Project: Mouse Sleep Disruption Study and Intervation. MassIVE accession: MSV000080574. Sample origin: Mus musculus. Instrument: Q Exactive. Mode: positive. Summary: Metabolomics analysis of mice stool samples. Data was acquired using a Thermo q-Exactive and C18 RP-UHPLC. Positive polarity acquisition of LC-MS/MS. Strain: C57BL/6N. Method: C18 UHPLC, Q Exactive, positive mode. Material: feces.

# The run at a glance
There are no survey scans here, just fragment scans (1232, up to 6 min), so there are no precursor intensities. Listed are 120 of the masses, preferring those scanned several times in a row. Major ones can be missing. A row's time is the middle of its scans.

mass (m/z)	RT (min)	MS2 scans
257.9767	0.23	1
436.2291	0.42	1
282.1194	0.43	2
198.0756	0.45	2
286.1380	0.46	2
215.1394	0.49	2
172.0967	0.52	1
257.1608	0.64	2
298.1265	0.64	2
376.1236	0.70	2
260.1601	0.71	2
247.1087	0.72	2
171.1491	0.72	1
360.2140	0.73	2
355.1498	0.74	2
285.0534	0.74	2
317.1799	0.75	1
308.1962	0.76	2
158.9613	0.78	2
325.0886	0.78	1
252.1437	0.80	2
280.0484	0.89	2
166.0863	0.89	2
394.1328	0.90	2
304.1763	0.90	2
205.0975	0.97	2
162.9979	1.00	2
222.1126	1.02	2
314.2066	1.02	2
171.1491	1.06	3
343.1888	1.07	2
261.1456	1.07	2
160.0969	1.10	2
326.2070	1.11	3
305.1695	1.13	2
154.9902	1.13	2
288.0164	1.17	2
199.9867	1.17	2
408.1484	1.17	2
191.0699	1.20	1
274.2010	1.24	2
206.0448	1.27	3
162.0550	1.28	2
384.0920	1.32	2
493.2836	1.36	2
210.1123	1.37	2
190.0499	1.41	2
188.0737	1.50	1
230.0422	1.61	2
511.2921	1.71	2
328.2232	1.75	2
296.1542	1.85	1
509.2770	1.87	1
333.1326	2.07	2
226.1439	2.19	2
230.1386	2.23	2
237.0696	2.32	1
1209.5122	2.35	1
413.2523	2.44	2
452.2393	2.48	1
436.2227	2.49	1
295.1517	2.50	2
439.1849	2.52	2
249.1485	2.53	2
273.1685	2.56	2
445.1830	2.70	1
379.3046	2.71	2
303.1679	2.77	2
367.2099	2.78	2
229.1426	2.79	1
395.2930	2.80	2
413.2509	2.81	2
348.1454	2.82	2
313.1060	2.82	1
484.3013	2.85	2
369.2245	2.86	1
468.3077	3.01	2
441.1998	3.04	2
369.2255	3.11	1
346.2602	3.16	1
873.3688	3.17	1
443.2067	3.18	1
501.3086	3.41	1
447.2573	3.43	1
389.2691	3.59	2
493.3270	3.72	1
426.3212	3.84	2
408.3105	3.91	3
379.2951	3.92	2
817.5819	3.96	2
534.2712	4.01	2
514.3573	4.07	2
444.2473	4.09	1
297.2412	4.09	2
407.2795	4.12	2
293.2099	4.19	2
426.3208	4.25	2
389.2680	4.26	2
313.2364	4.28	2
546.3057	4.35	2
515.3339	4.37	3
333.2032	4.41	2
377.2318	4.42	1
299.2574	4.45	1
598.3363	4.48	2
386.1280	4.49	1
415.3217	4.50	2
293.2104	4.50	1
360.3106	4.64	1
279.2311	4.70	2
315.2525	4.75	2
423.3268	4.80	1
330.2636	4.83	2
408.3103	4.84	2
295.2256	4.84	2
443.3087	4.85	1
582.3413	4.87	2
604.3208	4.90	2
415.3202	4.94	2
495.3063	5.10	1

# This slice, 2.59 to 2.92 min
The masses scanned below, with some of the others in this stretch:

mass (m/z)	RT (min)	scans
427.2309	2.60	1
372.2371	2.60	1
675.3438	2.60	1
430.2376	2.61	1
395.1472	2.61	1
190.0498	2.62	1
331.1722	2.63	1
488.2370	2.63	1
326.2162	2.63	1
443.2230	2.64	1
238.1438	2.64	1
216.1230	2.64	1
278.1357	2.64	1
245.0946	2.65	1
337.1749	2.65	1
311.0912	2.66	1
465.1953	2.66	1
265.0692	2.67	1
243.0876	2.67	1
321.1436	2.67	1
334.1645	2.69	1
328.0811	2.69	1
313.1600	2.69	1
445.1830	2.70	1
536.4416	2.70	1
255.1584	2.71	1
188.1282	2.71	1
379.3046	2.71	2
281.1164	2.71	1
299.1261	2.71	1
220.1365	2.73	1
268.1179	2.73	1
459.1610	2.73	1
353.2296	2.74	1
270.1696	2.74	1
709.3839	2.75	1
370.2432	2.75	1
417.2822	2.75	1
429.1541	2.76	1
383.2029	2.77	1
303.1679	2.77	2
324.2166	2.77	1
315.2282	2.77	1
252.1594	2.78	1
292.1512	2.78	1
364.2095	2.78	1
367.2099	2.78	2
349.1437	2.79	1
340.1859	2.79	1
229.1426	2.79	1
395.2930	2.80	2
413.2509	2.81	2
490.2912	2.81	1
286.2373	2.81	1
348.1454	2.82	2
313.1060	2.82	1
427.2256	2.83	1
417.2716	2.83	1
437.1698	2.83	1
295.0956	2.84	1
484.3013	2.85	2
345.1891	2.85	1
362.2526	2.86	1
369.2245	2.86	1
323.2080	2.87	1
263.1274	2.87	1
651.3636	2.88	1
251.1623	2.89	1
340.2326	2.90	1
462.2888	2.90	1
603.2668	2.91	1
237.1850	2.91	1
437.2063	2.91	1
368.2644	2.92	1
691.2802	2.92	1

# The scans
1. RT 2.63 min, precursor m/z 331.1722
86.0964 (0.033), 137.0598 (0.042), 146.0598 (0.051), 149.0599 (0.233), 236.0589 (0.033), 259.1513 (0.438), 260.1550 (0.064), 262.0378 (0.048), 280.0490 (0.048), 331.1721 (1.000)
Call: Best ion formula, uncertain: C14H28NaO7+.
Assigned peaks: m/z 331.1721 C14H28NaO7+ (precursor); m/z 259.1513 C11H24NaO5+ (C3H4O2 lost); m/z 149.0599 C9H9O2+; m/z 137.0598 C8H9O2+
Structure candidates for C14H28O7 [M+Na]+, most likely first: CCCOCCOCCOCCOCCOCCC(=O)O: 0.44; other: 0.56

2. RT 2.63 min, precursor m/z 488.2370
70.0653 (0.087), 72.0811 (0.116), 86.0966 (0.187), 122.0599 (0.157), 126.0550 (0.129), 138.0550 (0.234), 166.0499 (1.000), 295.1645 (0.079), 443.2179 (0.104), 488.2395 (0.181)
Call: Precursor loses CH3NO to 443.2179. Fragments with one fitting formula: 138.0550 C7H8NO2+, 126.0550 C6H8NO2+, 86.0966 C5H12N+, 72.0811 C4H10N+, 70.0653 C4H8N+. Often a marker: 86.0966 (leucine or isoleucine immonium); isomers are possible.

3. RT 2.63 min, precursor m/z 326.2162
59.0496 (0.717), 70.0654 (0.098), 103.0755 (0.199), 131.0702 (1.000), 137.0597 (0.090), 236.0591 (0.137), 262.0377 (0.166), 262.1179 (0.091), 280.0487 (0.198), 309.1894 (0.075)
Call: Ion C14H32NO7+, likely [M+NH4]+ of C14H28O7; structure open.
Assigned peaks: m/z 309.1894 C14H29O7+ (NH3 lost); m/z 137.0597 C8H9O2+; m/z 131.0702 C6H11O3+; m/z 103.0755 C5H11O2+; m/z 59.0496 C3H7O+

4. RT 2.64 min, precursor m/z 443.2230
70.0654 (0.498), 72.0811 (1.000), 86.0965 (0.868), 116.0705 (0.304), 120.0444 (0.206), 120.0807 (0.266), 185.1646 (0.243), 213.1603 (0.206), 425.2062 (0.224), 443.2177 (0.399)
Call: Fragments with one fitting formula: 120.0807 C8H10N+, 116.0705 C5H10NO2+, 86.0965 C5H12N+, 72.0811 C4H10N+, 70.0654 C4H8N+. Often a marker: 120.0807 (phenylalanine immonium), 86.0965 (leucine or isoleucine immonium), 70.0654 (proline immonium); isomers are possible.

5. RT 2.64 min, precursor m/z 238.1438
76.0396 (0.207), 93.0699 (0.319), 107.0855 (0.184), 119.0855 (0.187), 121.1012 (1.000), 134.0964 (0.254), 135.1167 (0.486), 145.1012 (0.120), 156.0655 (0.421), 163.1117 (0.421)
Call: Composition C13H20NO3+; not identified further.
Assigned peaks: m/z 163.1117 C11H15O+ (C2H5NO2 lost); m/z 156.0655 C7H10NO3+ (C6H10 lost); m/z 145.1012 C11H13+ (C2H7NO3 lost); m/z 135.1167 C10H15+; m/z 134.0964 C9H12N+; m/z 121.1012 C9H13+; m/z 119.0855 C9H11+; m/z 107.0855 C8H11+; m/z 93.0699 C7H9+; m/z 76.0396 C2H6NO2+

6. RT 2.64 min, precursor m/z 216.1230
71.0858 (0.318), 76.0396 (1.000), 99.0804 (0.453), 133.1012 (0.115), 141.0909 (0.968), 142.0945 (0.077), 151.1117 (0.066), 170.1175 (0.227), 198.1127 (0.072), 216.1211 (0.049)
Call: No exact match. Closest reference: 3-oxo-C8-homoserine lactone, CCCCCC(=O)CC(=O)NC1CCOC1=O ([M+H]+ 242.1387), shifted by -26.0157 (-C2H2). Ion C10H18NO4+, neutral C10H17NO4. The scaffold is a hypothesis.
Assigned peaks: m/z 216.1211 C10H18NO4+ (precursor); m/z 198.1127 C10H16NO3+ (H2O lost); m/z 170.1175 C9H16NO2+ (CH2O2 lost); m/z 141.0909 C8H13O2+ (C2H5NO2 lost); m/z 99.0804 C6H11O+; m/z 76.0396 C2H6NO2+; m/z 71.0858 C5H11+

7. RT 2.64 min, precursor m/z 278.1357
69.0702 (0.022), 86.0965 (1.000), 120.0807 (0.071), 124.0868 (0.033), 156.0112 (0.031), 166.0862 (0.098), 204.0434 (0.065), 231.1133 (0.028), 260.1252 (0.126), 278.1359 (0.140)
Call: Precursor loses H2O to 260.1252. Fragments with one fitting formula: 120.0807 C8H10N+, 86.0965 C5H12N+. Often a marker: 86.0965 (leucine or isoleucine immonium); isomers are possible. Formula candidates: C10H20N3O6+, score 0.42; C13H21NNaO4+, score 0.11.

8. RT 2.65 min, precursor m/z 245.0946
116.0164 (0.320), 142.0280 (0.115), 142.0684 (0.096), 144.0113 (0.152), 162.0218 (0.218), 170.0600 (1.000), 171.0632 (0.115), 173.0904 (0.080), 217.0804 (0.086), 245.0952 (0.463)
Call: Composition C10H17N2O3S+; not identified further. This scan alone may not settle the call.

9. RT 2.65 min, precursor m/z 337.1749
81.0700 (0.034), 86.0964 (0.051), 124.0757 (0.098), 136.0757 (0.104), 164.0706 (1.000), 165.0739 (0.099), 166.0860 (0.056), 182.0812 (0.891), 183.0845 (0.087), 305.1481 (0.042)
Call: Ion C17H25N2O5+, likely [M+H]+ of C17H24N2O5; structure open. This scan alone may not settle the call.
Assigned peaks: m/z 305.1481 C16H21N2O4+ (CH4O lost); m/z 182.0812 C9H12NO3+; m/z 166.0860 C9H12NO2+; m/z 164.0706 C9H10NO2+; m/z 136.0757 C8H10NO+; m/z 124.0757 C7H10NO+; m/z 86.0964 C5H12N+

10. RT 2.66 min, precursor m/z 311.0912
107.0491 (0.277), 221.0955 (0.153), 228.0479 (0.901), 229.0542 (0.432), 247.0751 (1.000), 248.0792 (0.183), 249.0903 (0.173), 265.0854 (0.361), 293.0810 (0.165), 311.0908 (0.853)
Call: Composition C18H15O5+; not identified further.
Assigned peaks: m/z 311.0908 C18H15O5+ (precursor); m/z 293.0810 C18H13O4+ (H2O lost); m/z 265.0854 C17H13O3+ (CH2O2 lost); m/z 249.0903 C17H13O2+ (CH2O3 lost); m/z 247.0751 C17H11O2+ (CH2O2 + H2O lost); m/z 221.0955 C16H13O+ (C2H2O4 lost); m/z 107.0491 C7H7O+

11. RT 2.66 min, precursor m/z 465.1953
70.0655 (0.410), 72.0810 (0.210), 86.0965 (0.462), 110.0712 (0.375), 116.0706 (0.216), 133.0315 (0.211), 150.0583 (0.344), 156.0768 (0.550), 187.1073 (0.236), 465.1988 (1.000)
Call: Fragments with one fitting formula: 116.0706 C5H10NO2+, 86.0965 C5H12N+, 72.0810 C4H10N+, 70.0655 C4H8N+. Often a marker: 86.0965 (leucine or isoleucine immonium), 70.0655 (proline immonium); isomers are possible. Formula candidates: C25H29N4O3S+, score 0.18.

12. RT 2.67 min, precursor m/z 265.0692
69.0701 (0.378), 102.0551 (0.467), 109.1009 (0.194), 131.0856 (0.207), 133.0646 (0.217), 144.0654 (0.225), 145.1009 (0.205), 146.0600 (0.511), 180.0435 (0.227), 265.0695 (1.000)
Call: Best ion formula, uncertain: C12H10N4NaO2+. Another ion of the same compound would help confirm this.

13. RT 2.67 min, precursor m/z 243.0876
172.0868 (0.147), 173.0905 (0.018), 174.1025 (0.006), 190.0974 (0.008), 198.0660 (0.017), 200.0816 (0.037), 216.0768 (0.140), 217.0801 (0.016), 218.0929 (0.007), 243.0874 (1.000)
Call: C12H10N4O2, seen as [M+H]+. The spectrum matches lumichrome, c1(=O)[nH]c(=O)[nH]c2nc3cc(C)c(C)cc3nc12 (MSI level 2).
Assigned peaks: m/z 243.0874 C12H11N4O2+ (precursor); m/z 216.0768 C11H10N3O2+ (HCN lost); m/z 200.0816 C11H10N3O+ (HNCO lost); m/z 198.0660 C11H8N3O+ (CH3NO lost); m/z 172.0868 C10H10N3+ (C2HNO2 lost)

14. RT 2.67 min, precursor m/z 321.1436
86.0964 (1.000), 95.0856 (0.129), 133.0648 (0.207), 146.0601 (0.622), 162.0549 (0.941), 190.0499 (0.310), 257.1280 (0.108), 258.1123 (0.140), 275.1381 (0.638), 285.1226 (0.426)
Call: Ion C16H21N2O5+, likely [M+H]+ of C16H20N2O5; structure open. Likely class: Carboxylic acids and derivatives.
Assigned peaks: m/z 285.1226 C16H17N2O3+ (2 H2O lost); m/z 275.1381 C15H19N2O3+ (CH2O2 lost); m/z 258.1123 C15H16NO3+ (CH5NO2 lost); m/z 257.1280 C15H17N2O2+ (CH2O2 + H2O lost); m/z 190.0499 C10H8NO3+; m/z 162.0549 C9H8NO2+; m/z 146.0601 C9H8NO+; m/z 133.0648 C9H9O+; m/z 95.0856 C7H11+; m/z 86.0964 C5H12N+

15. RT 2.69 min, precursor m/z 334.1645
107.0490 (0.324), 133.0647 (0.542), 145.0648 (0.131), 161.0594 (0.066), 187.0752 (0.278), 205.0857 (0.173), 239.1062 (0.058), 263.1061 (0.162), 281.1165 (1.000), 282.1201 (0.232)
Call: Ion C18H24NO5+, likely [M+NH4]+ of C18H20O5; structure open.
Assigned peaks: m/z 281.1165 C18H17O3+ (2 H2O + NH3 lost); m/z 263.1061 C18H15O2+; m/z 239.1062 C16H15O2+; m/z 205.0857 C12H13O3+; m/z 187.0752 C12H11O2+; m/z 161.0594 C10H9O2+; m/z 145.0648 C10H9O+; m/z 133.0647 C9H9O+; m/z 107.0490 C7H7O+

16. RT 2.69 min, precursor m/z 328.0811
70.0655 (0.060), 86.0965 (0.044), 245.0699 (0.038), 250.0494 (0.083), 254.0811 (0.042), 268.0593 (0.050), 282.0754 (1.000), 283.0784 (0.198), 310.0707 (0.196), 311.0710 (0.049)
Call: Ion C17H14NO6+, likely [M+H]+ of C17H13NO6; structure open.
Assigned peaks: m/z 310.0707 C17H12NO5+ (H2O lost); m/z 282.0754 C16H12NO4+ (CH2O2 lost); m/z 268.0593 C15H10NO4+ (C2H4O2 lost); m/z 254.0811 C15H12NO3+ (C2H2O3 lost); m/z 250.0494 C15H8NO3+ (C2H6O3 lost)

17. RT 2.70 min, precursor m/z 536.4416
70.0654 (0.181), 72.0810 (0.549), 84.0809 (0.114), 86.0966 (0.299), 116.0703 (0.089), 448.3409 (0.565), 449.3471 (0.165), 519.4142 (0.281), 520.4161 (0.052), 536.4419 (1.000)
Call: Composition C31H58N3O4+; not identified further.
Assigned peaks: m/z 536.4419 C31H58N3O4+ (precursor); m/z 519.4142 C31H55N2O4+ (NH3 lost); m/z 448.3409 C27H46NO4+ (C4H12N2 lost); m/z 116.0703 C5H10NO2+; m/z 86.0966 C5H12N+; m/z 84.0809 C5H10N+; m/z 72.0810 C4H10N+; m/z 70.0654 C4H8N+

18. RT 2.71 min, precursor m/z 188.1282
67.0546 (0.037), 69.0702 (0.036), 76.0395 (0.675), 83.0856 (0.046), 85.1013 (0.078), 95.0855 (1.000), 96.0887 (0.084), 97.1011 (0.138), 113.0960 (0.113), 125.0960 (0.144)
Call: Ion C9H18NO3+, likely [M+H]+ of C9H17NO3; structure open. Likely class: Carboxylic acids and derivatives.
Assigned peaks: m/z 125.0960 C8H13O+ (CH5NO2 lost); m/z 113.0960 C7H13O+ (C2H5NO2 lost); m/z 97.1011 C7H13+ (C2H5NO3 lost); m/z 95.0855 C7H11+ (C2H7NO3 lost); m/z 85.1013 C6H13+; m/z 83.0856 C6H11+; m/z 76.0395 C2H6NO2+
Structure candidates for C9H17NO3 [M+H]+, most likely first: N-Heptanoylglycine, CCCCCCC(=O)NCC(=O)O: 0.47; 4-methylhexanoylglycine, CCC(C)CCC(=O)NCC(=O)O: 0.14; CC(C)CCCC(=O)NCC(=O)O (in silico): 0.04; other: 0.35

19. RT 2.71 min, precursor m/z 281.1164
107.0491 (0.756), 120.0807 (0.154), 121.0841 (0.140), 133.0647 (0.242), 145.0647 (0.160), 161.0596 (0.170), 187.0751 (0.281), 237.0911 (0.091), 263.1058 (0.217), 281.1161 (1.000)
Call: Comes out with scan 15, and the two masses fit one molecule, C18H20O5, as [M+NH4]+ there and [M+H-2H2O]+ here. So this ion is probably C18H17O3+.
Assigned peaks: m/z 281.1161 C18H17O3+ (precursor); m/z 263.1058 C18H15O2+ (H2O lost); m/z 237.0911 C16H13O2+ (C2H4O lost); m/z 187.0751 C12H11O2+ (C6H6O lost); m/z 161.0596 C10H9O2+; m/z 145.0647 C10H9O+; m/z 133.0647 C9H9O+; m/z 107.0491 C7H7O+

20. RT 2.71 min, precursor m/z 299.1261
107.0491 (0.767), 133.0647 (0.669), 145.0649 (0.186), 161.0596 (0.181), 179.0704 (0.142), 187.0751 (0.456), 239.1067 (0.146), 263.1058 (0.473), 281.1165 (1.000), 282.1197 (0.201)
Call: Tentative: Enterolactone (C18H18O4, [M+H]+), O=C1OCC(Cc2cccc(O)c2)C1Cc1cccc(O)c1, or a close isomer. Belongs to Lignans, neolignans and related compounds > Furanoid lignans.
Assigned peaks: m/z 281.1165 C18H17O3+ (H2O lost); m/z 263.1058 C18H15O2+ (2 H2O lost); m/z 239.1067 C16H15O2+ (C2H4O2 lost); m/z 187.0751 C12H11O2+; m/z 179.0704 C10H11O3+; m/z 161.0596 C10H9O2+; m/z 145.0649 C10H9O+; m/z 133.0647 C9H9O+; m/z 107.0491 C7H7O+

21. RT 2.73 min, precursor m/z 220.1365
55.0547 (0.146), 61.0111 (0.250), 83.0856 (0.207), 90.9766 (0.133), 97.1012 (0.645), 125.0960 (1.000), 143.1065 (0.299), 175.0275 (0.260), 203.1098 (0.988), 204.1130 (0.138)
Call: Composition C10H22NO2S+; not identified further. Likely class: Lactones.
Assigned peaks: m/z 203.1098 C10H19O2S+ (NH3 lost); m/z 143.1065 C8H15O2+ (C2H7NS lost); m/z 125.0960 C8H13O+; m/z 97.1012 C7H13+; m/z 83.0856 C6H11+; m/z 61.0111 C2H5S+; m/z 55.0547 C4H7+

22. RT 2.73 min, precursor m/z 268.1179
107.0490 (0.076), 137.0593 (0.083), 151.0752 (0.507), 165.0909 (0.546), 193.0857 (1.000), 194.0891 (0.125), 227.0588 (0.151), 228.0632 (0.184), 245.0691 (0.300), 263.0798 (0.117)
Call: Composition C13H18NO5+; not identified further. Likely class: Carboxylic acids and derivatives.
Assigned peaks: m/z 193.0857 C11H13O3+ (C2H5NO2 lost); m/z 165.0909 C10H13O2+; m/z 151.0752 C9H11O2+; m/z 137.0593 C8H9O2+; m/z 107.0490 C7H7O+

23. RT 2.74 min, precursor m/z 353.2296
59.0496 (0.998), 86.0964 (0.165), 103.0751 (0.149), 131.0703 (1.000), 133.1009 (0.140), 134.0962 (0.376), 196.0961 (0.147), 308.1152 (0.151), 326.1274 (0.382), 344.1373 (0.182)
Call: Fragments with one fitting formula: 134.0962 C9H12N+, 133.1009 C10H13+, 86.0964 C5H12N+, 59.0496 C3H7O+. Often a marker: 86.0964 (leucine or isoleucine immonium); isomers are possible.

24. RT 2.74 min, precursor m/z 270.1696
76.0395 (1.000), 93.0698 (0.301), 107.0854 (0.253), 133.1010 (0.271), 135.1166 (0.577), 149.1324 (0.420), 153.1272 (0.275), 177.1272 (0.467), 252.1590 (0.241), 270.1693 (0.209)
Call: Ion C14H24NO4+, likely [M+H]+ of C14H23NO4; structure open. Likely class: Carboxylic acids and derivatives.
Assigned peaks: m/z 270.1693 C14H24NO4+ (precursor); m/z 252.1590 C14H22NO3+ (H2O lost); m/z 177.1272 C12H17O+ (C2H7NO3 lost); m/z 153.1272 C10H17O+; m/z 149.1324 C11H17+; m/z 135.1166 C10H15+; m/z 133.1010 C10H13+; m/z 107.0854 C8H11+; m/z 93.0698 C7H9+; m/z 76.0395 C2H6NO2+
Structure candidates for C14H23NO4 [M+H]+, most likely first: CCCCCC1C(=O)CCC1CC(=O)NCC(=O)O (in silico): 0.12; other: 0.88

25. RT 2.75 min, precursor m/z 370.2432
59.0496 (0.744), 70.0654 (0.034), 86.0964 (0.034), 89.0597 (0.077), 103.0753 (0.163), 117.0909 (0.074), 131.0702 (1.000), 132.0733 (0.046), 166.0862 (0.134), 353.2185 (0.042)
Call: Ion C16H36NO8+, likely [M+NH4]+ of C16H32O8; structure open.
Assigned peaks: m/z 353.2185 C16H33O8+ (NH3 lost); m/z 166.0862 C9H12NO2+; m/z 131.0702 C6H11O3+; m/z 117.0909 C6H13O2+; m/z 103.0753 C5H11O2+; m/z 89.0597 C4H9O2+; m/z 59.0496 C3H7O+

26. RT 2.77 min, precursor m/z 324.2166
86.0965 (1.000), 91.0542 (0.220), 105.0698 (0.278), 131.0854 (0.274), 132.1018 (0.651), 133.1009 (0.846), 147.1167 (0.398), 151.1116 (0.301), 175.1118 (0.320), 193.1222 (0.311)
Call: Tentative: JA-L-Ile (C18H29NO4, [M+H]+), N(C(=O)CC1CCC(=O)C1CC=CCC)C(C(=O)O)C(C)CC, or a close isomer.
Assigned peaks: m/z 193.1222 C12H17O2+; m/z 175.1118 C12H15O+; m/z 151.1116 C10H15O+; m/z 147.1167 C11H15+; m/z 133.1009 C10H13+; m/z 132.1018 C6H14NO2+; m/z 131.0854 C10H11+; m/z 105.0698 C8H9+; m/z 91.0542 C7H7+; m/z 86.0965 C5H12N+

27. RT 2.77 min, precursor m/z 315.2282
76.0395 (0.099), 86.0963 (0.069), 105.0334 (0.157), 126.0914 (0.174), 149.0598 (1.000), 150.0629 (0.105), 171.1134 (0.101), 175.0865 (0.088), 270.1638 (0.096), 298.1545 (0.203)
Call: Fragments with one fitting formula: 126.0914 C7H12NO+, 86.0963 C5H12N+, 76.0395 C2H6NO2+. Formula candidates: C16H31N2O4+, score 0.18.

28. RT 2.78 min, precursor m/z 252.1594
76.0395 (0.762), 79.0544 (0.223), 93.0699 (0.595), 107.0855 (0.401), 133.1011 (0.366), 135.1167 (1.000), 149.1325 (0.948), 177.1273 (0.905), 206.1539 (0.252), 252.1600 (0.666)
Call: Appears at about the same time as scan 24, and together they fit one molecule, C14H23NO4, as [M+H]+ there and [M+H-H2O]+ here. The ion is then C14H22NO3+.
Assigned peaks: m/z 252.1600 C14H22NO3+ (precursor); m/z 206.1539 C13H20NO+ (CH2O2 lost); m/z 177.1273 C12H17O+ (C2H5NO2 lost); m/z 149.1325 C11H17+; m/z 135.1167 C10H15+; m/z 133.1011 C10H13+; m/z 107.0855 C8H11+; m/z 93.0699 C7H9+; m/z 79.0544 C6H7+; m/z 76.0395 C2H6NO2+

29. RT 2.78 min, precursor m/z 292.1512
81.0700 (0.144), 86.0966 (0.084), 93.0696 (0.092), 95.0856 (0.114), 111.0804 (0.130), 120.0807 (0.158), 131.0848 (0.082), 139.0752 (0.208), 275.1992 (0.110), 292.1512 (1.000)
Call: Comes out with scan 24, and together they fit one molecule, C14H23NO4, as [M+H]+ there and [M+Na]+ here. From this scan alone: Fragments with one fitting formula: 120.0807 C8H10N+, 95.0856 C7H11+, 93.0696 C7H9+, 86.0966 C5H12N+, 81.0700 C6H9+. Often a marker: 120.0807 (phenylalanine immonium), 86.0966 (leucine or isoleucine immonium); isomers are possible.

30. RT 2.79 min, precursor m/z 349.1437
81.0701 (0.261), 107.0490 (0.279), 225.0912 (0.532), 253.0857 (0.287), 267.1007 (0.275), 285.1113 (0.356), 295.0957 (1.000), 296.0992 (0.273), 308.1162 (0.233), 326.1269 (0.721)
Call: Fragments with one fitting formula: 81.0701 C6H9+.

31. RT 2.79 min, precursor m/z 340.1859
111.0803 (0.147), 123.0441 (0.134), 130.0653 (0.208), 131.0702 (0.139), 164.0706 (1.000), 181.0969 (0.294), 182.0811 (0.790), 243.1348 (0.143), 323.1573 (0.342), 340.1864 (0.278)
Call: Fragments with one fitting formula: 130.0653 C9H8N+. Often a marker: 130.0653 (indole methylene); isomers are possible.

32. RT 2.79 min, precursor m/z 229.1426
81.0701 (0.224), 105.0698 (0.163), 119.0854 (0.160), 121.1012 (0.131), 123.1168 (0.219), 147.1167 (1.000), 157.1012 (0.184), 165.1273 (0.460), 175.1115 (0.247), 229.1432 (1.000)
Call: [M+H]+ of C12H20O4. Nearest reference: FA 12:2;O2; the fit is partial.
Assigned peaks: m/z 229.1432 C12H21O4+ (precursor); m/z 175.1115 C12H15O+ (3 H2O lost); m/z 165.1273 C11H17O+ (CH2O2 + H2O lost); m/z 157.1012 C12H13+; m/z 147.1167 C11H15+; m/z 123.1168 C9H15+; m/z 121.1012 C9H13+; m/z 119.0854 C9H11+; m/z 105.0698 C8H9+; m/z 81.0701 C6H9+

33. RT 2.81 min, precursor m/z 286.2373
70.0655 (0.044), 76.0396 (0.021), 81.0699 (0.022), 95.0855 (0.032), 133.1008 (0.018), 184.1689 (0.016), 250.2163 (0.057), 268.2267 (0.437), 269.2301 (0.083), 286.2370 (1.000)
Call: Ion C16H32NO3+, likely [M+H]+ of C16H31NO3; structure open.
Assigned peaks: m/z 286.2370 C16H32NO3+ (precursor); m/z 268.2267 C16H30NO2+ (H2O lost); m/z 250.2163 C16H28NO+ (2 H2O lost); m/z 133.1008 C10H13+; m/z 95.0855 C7H11+; m/z 81.0699 C6H9+; m/z 76.0396 C2H6NO2+; m/z 70.0655 C4H8N+
Structure candidates for C16H31NO3 [M+H]+, most likely first: CC1NC(CCCCCCCCCC(=O)O)CCC1O (in silico): 0.13; other: 0.87

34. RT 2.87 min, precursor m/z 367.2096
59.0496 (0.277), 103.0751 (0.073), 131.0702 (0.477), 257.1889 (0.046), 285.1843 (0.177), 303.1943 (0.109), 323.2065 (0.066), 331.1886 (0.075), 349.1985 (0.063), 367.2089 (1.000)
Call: Ion C18H32NaO6+, likely [M+Na]+ of C18H32O6; structure open. Another ion of the same compound would help confirm this.
Assigned peaks: m/z 367.2089 C18H32NaO6+ (precursor); m/z 349.1985 C18H30NaO5+ (H2O lost); m/z 303.1943 C17H28NaO3+ (CH2O2 + H2O lost); m/z 257.1889 C16H26NaO+; m/z 131.0702 C6H11O3+; m/z 103.0751 C5H11O2+; m/z 59.0496 C3H7O+

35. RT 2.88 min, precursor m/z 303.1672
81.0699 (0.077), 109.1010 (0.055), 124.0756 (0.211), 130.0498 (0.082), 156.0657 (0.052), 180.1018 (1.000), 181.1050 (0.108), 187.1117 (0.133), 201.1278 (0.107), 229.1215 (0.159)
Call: Best ion formula, uncertain: C17H23N2O3+.
Assigned peaks: m/z 229.1215 C15H17O2+ (C2H6N2O lost); m/z 201.1278 C14H17O+; m/z 187.1117 C13H15O+; m/z 180.1018 C10H14NO2+; m/z 156.0657 C7H10NO3+; m/z 130.0498 C5H8NO3+; m/z 124.0756 C7H10NO+; m/z 109.1010 C8H13+; m/z 81.0699 C6H9+

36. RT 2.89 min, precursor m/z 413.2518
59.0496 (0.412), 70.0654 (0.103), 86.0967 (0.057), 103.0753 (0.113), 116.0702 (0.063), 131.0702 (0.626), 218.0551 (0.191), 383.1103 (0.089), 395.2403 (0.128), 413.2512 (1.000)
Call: Precursor loses H2O to 395.2403. Fragments with one fitting formula: 116.0702 C5H10NO2+, 86.0967 C5H12N+, 70.0654 C4H8N+, 59.0496 C3H7O+. Often a marker: 70.0654 (proline immonium); isomers are possible.

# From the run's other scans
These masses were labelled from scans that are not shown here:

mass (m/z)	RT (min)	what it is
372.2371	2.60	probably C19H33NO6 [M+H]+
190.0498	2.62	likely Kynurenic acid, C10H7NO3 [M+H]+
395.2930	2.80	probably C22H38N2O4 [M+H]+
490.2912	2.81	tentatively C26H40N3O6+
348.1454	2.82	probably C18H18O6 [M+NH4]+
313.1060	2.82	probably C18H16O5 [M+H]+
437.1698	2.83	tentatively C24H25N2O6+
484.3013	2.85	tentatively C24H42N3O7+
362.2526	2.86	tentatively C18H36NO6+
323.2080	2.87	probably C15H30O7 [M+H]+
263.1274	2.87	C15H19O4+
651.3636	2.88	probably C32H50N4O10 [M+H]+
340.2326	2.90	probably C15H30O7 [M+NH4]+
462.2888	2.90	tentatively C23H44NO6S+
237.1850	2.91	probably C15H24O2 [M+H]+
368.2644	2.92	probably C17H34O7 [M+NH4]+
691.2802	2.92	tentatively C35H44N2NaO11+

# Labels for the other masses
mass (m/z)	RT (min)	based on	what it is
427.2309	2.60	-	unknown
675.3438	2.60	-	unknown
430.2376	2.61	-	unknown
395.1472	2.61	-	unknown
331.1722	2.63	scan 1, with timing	probably [M+Na]+ of the molecule that gives 326.2162 (C14H28O7), in a PEG-type series, so probably a contaminant
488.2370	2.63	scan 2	unknown
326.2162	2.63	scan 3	probably C14H28O7 [M+NH4]+, in a PEG-type series, so probably a contaminant
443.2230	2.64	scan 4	unknown
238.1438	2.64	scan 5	C13H20NO3+
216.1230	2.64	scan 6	probably C10H17NO4 [M+H]+
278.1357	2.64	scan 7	unknown
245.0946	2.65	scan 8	probably C10H17N2O3S+
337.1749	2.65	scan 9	probably C17H24N2O5 [M+H]+
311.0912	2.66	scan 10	C18H15O5+
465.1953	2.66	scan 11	unknown
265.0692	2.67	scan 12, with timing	probably [M+Na]+ of the molecule that gives 243.0876 (putatively lumichrome)
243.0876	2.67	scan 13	putatively lumichrome, C12H10N4O2 [M+H]+
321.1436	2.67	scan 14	probably C16H20N2O5 [M+H]+
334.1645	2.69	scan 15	probably C18H20O5 [M+NH4]+
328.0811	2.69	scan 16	probably C17H13NO6 [M+H]+
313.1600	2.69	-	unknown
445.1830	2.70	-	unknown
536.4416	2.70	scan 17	C31H58N3O4+
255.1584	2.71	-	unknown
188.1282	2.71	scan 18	probably C9H17NO3 [M+H]+
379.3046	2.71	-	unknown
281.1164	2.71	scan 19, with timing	probably [M+H-H2O]+ of the molecule that gives 299.1261 (tentatively Enterolactone or an isomer)
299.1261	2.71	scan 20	tentatively Enterolactone or an isomer, C18H18O4 [M+H]+
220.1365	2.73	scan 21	C10H22NO2S+
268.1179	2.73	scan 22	C13H18NO5+
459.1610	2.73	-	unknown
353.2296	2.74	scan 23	unknown
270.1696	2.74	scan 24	probably C14H23NO4 [M+H]+
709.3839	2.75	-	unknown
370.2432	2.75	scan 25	probably C16H32O8 [M+NH4]+, in a PEG-type series, so probably a contaminant
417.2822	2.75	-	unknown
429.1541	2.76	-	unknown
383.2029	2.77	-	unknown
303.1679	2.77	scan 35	tentatively C17H23N2O3+
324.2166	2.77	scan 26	tentatively JA-L-Ile or an isomer, C18H29NO4 [M+H]+
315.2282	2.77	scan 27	unknown
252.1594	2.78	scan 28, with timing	probably [M+H-H2O]+ of the molecule that gives 270.1696 (C14H23NO4)
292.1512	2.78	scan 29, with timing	probably [M+Na]+ of the molecule that gives 270.1696 (C14H23NO4)
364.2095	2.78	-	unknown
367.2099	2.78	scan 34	probably C18H32O6 [M+Na]+
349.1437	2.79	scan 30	unknown
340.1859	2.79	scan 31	unknown
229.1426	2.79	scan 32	tentatively FA 12:2;O2 or an isomer, C12H20O4 [M+H]+
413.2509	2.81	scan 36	unknown
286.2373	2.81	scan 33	probably C16H31NO3 [M+H]+
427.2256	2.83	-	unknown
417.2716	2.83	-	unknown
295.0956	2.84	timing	probably [M+H-H2O]+ of the molecule that gives 313.1060 (C18H16O5)
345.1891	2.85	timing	probably [M+Na]+ of the molecule that gives 323.2080 (C15H30O7)
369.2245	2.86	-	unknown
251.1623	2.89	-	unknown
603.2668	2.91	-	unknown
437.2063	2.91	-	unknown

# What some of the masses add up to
- At 2.63 min, 2 masses probably come from one molecule, C14H28O7, in a PEG-type series, so probably a contaminant: 326.2162 [M+NH4]+ and 331.1722 [M+Na]+.
- At 2.67 min, 2 masses probably come from one molecule, putatively lumichrome (C12H10N4O2): 243.0876 [M+H]+ and 265.0692 [M+Na]+.
- At 2.71 min, 2 masses probably come from one molecule, tentatively Enterolactone or an isomer (C18H18O4): 299.1261 [M+H]+ and 281.1164 [M+H-H2O]+.
- At 2.74 min, 3 masses probably come from one molecule, C14H23NO4: 270.1696 [M+H]+, 292.1512 [M+Na]+ and 252.1594 [M+H-H2O]+.
- At 2.82 min, 2 masses probably come from one molecule, C18H16O5: 313.1060 [M+H]+ and 295.0956 [M+H-H2O]+.
- At 2.87 min, 2 masses probably come from one molecule, C15H30O7: 323.2080 [M+H]+ and 345.1891 [M+Na]+.